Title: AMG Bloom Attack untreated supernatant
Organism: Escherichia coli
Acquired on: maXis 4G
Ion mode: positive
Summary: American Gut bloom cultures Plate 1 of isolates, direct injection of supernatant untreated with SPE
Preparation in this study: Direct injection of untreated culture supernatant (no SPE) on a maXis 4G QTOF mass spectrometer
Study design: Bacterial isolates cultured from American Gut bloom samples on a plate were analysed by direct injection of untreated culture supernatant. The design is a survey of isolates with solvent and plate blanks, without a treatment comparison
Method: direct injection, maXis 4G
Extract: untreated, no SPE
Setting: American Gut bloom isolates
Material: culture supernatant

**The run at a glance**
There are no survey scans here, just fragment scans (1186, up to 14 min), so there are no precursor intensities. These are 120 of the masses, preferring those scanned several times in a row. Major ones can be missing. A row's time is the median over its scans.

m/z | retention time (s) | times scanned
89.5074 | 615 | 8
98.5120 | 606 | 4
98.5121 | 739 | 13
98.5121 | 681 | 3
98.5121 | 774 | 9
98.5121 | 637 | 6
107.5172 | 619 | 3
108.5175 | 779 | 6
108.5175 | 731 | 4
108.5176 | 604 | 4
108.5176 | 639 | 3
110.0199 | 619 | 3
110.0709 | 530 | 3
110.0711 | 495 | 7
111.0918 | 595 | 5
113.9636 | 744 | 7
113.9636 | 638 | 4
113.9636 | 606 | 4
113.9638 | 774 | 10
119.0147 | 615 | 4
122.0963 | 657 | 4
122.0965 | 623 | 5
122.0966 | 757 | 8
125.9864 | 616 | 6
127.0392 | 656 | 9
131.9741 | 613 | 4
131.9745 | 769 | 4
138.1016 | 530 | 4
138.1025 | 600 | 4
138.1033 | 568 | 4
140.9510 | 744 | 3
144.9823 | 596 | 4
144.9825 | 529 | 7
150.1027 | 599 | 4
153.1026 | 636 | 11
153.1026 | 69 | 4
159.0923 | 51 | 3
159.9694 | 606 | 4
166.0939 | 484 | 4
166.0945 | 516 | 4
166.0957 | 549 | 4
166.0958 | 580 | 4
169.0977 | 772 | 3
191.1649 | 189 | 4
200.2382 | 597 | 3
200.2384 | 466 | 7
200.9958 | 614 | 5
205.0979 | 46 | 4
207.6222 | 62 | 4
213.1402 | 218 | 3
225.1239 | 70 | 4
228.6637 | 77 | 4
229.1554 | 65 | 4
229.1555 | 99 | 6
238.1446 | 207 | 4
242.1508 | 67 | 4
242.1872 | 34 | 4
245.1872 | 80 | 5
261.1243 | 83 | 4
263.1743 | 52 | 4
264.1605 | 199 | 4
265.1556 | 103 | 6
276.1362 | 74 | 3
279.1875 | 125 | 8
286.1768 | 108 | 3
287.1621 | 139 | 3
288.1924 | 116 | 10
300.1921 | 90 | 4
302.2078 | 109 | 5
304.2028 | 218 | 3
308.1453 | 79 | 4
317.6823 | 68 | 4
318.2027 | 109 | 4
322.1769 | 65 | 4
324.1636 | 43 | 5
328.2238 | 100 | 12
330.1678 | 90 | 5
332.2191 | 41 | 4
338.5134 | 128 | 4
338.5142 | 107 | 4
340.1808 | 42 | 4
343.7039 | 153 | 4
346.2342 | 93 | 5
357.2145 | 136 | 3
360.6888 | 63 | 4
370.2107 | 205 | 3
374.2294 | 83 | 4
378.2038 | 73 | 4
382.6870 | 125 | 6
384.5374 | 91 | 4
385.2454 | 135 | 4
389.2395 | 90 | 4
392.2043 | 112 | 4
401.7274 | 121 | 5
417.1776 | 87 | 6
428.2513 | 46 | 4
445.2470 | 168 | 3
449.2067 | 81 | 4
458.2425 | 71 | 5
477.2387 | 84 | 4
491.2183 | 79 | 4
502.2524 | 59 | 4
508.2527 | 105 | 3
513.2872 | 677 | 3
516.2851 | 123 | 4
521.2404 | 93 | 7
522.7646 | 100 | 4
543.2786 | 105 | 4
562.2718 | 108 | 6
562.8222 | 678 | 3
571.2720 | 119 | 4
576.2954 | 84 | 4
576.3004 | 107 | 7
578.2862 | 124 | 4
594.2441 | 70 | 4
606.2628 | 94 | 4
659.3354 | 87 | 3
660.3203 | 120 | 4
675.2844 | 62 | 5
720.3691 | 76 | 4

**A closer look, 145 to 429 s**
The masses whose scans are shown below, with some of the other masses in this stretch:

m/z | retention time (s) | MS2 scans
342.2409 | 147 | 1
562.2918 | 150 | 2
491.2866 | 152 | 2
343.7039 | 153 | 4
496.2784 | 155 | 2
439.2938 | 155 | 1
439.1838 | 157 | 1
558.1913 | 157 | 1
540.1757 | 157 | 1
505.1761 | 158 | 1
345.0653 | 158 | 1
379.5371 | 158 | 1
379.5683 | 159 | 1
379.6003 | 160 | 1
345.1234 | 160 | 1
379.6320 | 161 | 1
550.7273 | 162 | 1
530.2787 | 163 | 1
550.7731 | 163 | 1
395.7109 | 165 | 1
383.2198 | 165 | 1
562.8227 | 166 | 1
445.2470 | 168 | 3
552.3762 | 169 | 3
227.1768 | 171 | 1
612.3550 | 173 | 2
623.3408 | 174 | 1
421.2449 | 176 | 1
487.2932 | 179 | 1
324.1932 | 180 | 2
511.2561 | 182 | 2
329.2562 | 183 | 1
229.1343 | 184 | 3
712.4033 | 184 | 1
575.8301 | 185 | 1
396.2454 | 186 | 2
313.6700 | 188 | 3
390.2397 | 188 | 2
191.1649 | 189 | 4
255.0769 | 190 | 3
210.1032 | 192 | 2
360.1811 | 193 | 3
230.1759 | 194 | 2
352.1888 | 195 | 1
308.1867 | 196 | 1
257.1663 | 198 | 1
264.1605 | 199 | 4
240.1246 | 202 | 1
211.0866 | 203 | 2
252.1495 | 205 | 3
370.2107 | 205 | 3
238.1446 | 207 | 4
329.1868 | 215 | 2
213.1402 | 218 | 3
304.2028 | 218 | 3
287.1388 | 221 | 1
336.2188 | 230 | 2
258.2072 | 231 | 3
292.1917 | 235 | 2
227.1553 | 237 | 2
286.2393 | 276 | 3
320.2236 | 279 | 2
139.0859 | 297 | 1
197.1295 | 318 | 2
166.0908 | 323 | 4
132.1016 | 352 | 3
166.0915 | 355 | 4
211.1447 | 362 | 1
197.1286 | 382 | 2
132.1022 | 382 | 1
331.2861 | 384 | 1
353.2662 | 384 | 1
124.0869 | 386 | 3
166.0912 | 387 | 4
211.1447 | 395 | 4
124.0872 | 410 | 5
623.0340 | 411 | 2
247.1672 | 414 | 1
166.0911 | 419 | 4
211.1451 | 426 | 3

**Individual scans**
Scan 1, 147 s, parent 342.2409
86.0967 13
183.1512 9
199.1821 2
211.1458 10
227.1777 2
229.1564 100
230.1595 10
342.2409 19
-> Low-mass fragments fit 86.0967 C5H12N+. No confident formula. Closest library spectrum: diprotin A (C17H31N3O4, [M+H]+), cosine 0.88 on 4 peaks; too weak to name it.

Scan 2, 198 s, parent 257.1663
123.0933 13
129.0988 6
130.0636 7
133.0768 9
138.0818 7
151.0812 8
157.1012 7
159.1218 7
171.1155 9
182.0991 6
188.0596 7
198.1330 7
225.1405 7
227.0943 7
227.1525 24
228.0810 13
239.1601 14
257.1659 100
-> Neutral losses: CH4O to 225.1405. Low-mass fragments fit 157.1012 C12H13+. No confident formula. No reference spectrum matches.

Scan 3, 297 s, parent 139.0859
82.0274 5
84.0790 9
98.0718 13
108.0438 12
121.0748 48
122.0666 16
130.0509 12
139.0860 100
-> Ion formula probably C7H11N2O+. This scan alone may not settle the call.

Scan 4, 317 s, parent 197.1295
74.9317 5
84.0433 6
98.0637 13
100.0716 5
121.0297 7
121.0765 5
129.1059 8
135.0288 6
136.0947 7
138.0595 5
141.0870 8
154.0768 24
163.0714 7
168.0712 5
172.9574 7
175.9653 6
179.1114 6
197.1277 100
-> Ion formula probably C10H17N2O2+. This scan alone may not settle the call.

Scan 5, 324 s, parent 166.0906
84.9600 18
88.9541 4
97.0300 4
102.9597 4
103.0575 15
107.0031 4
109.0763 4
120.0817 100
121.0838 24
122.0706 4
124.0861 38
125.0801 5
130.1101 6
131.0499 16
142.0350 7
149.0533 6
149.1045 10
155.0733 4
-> No confident formula. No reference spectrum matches.

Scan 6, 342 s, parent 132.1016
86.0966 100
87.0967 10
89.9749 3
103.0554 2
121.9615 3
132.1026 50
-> C6H14NO2+; most likely C6H13NO2 as [M+H]+. No structure assigned. This scan alone may not settle the call. (p = 0.76).
Peak formulas, by exact mass:
  86.0966 C5H12N+ (CH2O2 lost)
  132.1026 C6H14NO2+ precursor
Ranked candidates for C6H13NO2 [M+H]+:
  Leucine, CC(C)CC(N)C(=O)O, p=46%
  Isoleucine, CCC(C)C(N)C(=O)O, p=4%
  none of these, p=50%

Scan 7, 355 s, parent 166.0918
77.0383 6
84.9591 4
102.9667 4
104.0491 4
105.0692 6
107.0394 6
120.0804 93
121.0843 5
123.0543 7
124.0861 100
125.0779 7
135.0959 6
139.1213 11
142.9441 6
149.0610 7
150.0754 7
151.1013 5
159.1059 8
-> No confident formula. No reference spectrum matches.

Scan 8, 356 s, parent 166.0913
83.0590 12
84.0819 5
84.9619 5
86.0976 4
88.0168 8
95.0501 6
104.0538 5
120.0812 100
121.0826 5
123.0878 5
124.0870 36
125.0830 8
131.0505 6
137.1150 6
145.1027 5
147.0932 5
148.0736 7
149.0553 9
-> No confident formula. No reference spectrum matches.

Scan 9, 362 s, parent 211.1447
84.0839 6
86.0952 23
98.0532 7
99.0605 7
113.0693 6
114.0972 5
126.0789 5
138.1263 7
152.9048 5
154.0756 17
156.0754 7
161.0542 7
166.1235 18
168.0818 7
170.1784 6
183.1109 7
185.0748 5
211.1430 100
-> Ion formula C11H19N2O2+; adduct and structure open. This scan alone may not settle the call.

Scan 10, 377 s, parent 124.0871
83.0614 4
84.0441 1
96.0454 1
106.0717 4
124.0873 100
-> Ion formula C6H10N3+; adduct and structure open.

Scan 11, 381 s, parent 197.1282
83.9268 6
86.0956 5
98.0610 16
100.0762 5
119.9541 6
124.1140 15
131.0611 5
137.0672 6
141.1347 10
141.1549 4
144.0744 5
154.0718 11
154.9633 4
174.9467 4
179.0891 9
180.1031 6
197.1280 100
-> Ion formula probably C10H17N2O2+.

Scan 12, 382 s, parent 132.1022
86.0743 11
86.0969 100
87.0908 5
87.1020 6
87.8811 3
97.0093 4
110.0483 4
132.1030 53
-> Tentatively Leucine, CC(C)CC(N)C(=O)O or a related isomer (C6H13NO2, [M+H]+). This scan alone may not settle the call. (p = 0.56).
Peak formulas, by exact mass:
  86.0969 C5H12N+ (CH2O2 lost)
  132.1030 C6H14NO2+ precursor

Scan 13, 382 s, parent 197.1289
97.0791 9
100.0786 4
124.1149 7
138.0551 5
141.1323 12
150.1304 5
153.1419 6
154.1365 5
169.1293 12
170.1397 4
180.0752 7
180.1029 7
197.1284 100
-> C10H17N2O2+; most likely C10H16N2O2 as [M+H]+. No structure assigned.

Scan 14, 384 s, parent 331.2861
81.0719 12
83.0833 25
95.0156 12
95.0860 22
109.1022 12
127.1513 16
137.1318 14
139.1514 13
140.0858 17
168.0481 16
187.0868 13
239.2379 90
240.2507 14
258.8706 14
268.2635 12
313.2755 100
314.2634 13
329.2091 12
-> Tentatively the lipid MG 16:0 (C19H38O4, [M+H]+).

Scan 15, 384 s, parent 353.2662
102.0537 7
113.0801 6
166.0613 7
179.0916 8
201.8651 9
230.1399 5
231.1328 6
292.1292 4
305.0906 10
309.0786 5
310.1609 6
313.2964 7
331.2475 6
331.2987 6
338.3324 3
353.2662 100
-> Elutes with scan 14, and the two masses fit one molecule, C19H38O4, as [M+H]+ there and [M+Na]+ here. So this ion is probably C19H38NaO4+.

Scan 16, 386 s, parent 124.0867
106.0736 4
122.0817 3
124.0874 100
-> Ion formula probably C6H10N3+. This scan alone may not settle the call.

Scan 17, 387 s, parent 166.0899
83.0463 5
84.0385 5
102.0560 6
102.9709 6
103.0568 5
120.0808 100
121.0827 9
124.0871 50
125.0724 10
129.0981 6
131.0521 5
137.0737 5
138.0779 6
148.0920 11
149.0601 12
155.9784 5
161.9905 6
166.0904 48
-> No confident formula. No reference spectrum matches.

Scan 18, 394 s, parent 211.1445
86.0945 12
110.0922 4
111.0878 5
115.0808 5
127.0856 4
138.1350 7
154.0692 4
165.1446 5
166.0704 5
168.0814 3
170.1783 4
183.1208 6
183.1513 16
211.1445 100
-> C11H19N2O2+; most likely C11H18N2O2 as [M+H]+. No structure assigned.

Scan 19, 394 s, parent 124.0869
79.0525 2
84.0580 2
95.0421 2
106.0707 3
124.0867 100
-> C6H10N3+; most likely C6H9N3 as [M+H]+. No structure assigned.

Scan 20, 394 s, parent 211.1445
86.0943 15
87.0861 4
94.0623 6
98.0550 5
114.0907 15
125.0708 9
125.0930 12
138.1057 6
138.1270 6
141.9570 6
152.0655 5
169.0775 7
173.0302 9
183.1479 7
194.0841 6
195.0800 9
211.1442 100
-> Ion formula C11H19N2O2+; adduct and structure open.

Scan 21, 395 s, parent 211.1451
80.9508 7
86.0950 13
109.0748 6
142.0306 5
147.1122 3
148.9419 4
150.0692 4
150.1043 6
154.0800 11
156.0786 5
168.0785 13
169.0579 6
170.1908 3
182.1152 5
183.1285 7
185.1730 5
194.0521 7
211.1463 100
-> No confident formula. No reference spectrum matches.

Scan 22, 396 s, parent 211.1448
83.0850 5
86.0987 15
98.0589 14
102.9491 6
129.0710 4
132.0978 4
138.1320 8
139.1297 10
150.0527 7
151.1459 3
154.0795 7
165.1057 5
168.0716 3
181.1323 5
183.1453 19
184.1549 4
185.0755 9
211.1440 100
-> Ion formula probably C11H19N2O2+.

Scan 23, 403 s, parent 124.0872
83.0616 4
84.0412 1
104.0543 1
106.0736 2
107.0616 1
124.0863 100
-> Ion formula C6H10N3+; adduct and structure open. This scan alone may not settle the call.

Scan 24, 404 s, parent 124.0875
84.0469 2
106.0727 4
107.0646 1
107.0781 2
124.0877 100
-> C6H10N3+; most likely C6H9N3 as [M+H]+. No structure assigned.

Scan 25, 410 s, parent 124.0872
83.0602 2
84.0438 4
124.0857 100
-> Ion formula C6H10N3+; adduct and structure open. This scan alone may not settle the call.

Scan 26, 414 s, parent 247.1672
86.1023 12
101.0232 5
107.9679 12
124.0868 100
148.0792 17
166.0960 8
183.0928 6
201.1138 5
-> Ion formula probably C12H19N6+. This scan alone may not settle the call. (p = 0.75).
Peak formulas, by exact mass:
  124.0868 C6H10N3+
  201.1138 C11H13N4+ (CH6N2 lost)

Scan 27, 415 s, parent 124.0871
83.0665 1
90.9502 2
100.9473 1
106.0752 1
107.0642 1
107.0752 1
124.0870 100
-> Ion formula probably C6H10N3+.

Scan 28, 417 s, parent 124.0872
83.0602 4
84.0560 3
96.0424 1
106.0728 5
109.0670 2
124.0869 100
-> Ion formula C6H10N3+; adduct and structure open.

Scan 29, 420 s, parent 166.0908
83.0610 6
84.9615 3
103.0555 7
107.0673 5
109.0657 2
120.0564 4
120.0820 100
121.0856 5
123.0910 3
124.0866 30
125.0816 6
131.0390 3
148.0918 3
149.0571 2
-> No confident formula. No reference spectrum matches.

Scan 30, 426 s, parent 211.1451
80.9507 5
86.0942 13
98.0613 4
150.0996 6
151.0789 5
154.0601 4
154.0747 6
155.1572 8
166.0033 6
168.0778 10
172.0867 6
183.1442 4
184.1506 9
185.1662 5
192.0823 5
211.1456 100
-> Ion formula C11H19N2O2+; adduct and structure open. This scan alone may not settle the call.

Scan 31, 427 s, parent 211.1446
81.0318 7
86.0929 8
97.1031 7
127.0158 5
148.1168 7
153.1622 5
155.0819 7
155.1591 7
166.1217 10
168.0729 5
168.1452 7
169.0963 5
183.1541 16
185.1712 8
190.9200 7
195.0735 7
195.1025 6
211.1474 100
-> Neutral losses: C3H6 to 169.0963, CH3NO to 166.1217, C4H8 to 155.0819. No confident formula. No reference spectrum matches.

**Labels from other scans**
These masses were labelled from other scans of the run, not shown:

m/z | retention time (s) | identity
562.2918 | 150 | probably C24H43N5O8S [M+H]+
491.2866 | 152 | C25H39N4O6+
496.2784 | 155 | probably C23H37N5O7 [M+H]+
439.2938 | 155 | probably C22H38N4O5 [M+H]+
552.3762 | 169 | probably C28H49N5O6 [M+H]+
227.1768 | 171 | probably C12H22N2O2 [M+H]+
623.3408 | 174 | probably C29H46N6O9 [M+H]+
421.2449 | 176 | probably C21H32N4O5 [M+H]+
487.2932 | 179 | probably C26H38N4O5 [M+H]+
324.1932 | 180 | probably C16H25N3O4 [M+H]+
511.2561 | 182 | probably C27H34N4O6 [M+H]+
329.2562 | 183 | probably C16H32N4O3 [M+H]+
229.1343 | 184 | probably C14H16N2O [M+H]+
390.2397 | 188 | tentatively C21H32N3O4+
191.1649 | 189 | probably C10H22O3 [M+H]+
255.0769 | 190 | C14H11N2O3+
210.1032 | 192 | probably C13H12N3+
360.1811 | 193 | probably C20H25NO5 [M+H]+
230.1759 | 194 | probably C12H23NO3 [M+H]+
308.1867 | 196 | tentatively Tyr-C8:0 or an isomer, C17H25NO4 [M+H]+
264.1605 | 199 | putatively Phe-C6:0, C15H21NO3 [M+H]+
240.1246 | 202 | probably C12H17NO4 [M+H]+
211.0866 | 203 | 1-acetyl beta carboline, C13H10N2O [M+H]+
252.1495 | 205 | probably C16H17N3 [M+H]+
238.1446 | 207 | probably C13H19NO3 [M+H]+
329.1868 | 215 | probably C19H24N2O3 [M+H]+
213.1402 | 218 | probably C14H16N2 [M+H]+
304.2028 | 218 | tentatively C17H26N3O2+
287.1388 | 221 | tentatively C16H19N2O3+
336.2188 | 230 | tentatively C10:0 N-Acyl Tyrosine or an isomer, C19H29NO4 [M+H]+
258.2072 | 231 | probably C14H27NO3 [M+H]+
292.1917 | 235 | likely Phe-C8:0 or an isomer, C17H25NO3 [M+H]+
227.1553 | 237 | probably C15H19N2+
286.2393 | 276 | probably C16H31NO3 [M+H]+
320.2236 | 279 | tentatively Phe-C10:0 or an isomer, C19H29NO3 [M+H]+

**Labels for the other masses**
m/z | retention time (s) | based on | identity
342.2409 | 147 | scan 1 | unassigned
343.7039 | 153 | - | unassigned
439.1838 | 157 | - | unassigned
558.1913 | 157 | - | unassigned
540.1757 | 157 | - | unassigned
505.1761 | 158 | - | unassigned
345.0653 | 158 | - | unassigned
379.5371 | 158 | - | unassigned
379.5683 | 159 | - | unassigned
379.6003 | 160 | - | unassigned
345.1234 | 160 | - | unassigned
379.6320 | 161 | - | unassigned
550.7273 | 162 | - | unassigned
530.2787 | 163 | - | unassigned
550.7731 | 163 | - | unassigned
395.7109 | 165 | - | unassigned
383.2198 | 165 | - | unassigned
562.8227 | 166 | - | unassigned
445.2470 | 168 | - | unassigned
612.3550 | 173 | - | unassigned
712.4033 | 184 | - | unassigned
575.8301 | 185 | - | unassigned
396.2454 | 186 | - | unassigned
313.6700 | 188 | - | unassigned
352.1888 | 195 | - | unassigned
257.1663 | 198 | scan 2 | unassigned
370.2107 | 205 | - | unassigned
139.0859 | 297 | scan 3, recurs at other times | tentatively C7H11N2O+ (perhaps background, or a peak's tail)
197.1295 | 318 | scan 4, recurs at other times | tentatively C10H17N2O2+ (perhaps background, or a peak's tail)
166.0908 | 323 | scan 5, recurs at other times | unassigned (perhaps background, or a peak's tail)
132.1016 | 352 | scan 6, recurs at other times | probably C6H13NO2 [M+H]+ (perhaps background, or a peak's tail)
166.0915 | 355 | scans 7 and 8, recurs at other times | unassigned (perhaps background, or a peak's tail)
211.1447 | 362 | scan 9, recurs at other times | probably C11H19N2O2+ (perhaps background, or a peak's tail)
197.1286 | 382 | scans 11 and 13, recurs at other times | probably C10H16N2O2 [M+H]+ (perhaps background, or a peak's tail)
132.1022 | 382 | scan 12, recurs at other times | tentatively Leucine or an isomer, C6H13NO2 [M+H]+ (perhaps background, or a peak's tail)
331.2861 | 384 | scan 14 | tentatively MG 16:0, C19H38O4 [M+H]+
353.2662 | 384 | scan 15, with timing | probably [M+Na]+ of the molecule that gives 331.2861 (tentatively MG 16:0)
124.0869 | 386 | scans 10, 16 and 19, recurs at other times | probably C6H9N3 [M+H]+ (perhaps background, or a peak's tail)
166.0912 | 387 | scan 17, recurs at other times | unassigned (perhaps background, or a peak's tail)
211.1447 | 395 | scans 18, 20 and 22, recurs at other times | probably C11H18N2O2 [M+H]+ (perhaps background, or a peak's tail)
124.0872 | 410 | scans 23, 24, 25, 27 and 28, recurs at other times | probably C6H9N3 [M+H]+ (perhaps background, or a peak's tail)
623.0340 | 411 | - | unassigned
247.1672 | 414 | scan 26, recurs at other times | tentatively C12H19N6+ (perhaps background, or a peak's tail)
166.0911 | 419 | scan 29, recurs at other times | unassigned (perhaps background, or a peak's tail)
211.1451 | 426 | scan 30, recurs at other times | probably C11H19N2O2+ (perhaps background, or a peak's tail)

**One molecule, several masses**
- At 384 s, 2 masses probably come from one molecule, tentatively MG 16:0 (C19H38O4): 331.2861 [M+H]+ and 353.2662 [M+Na]+.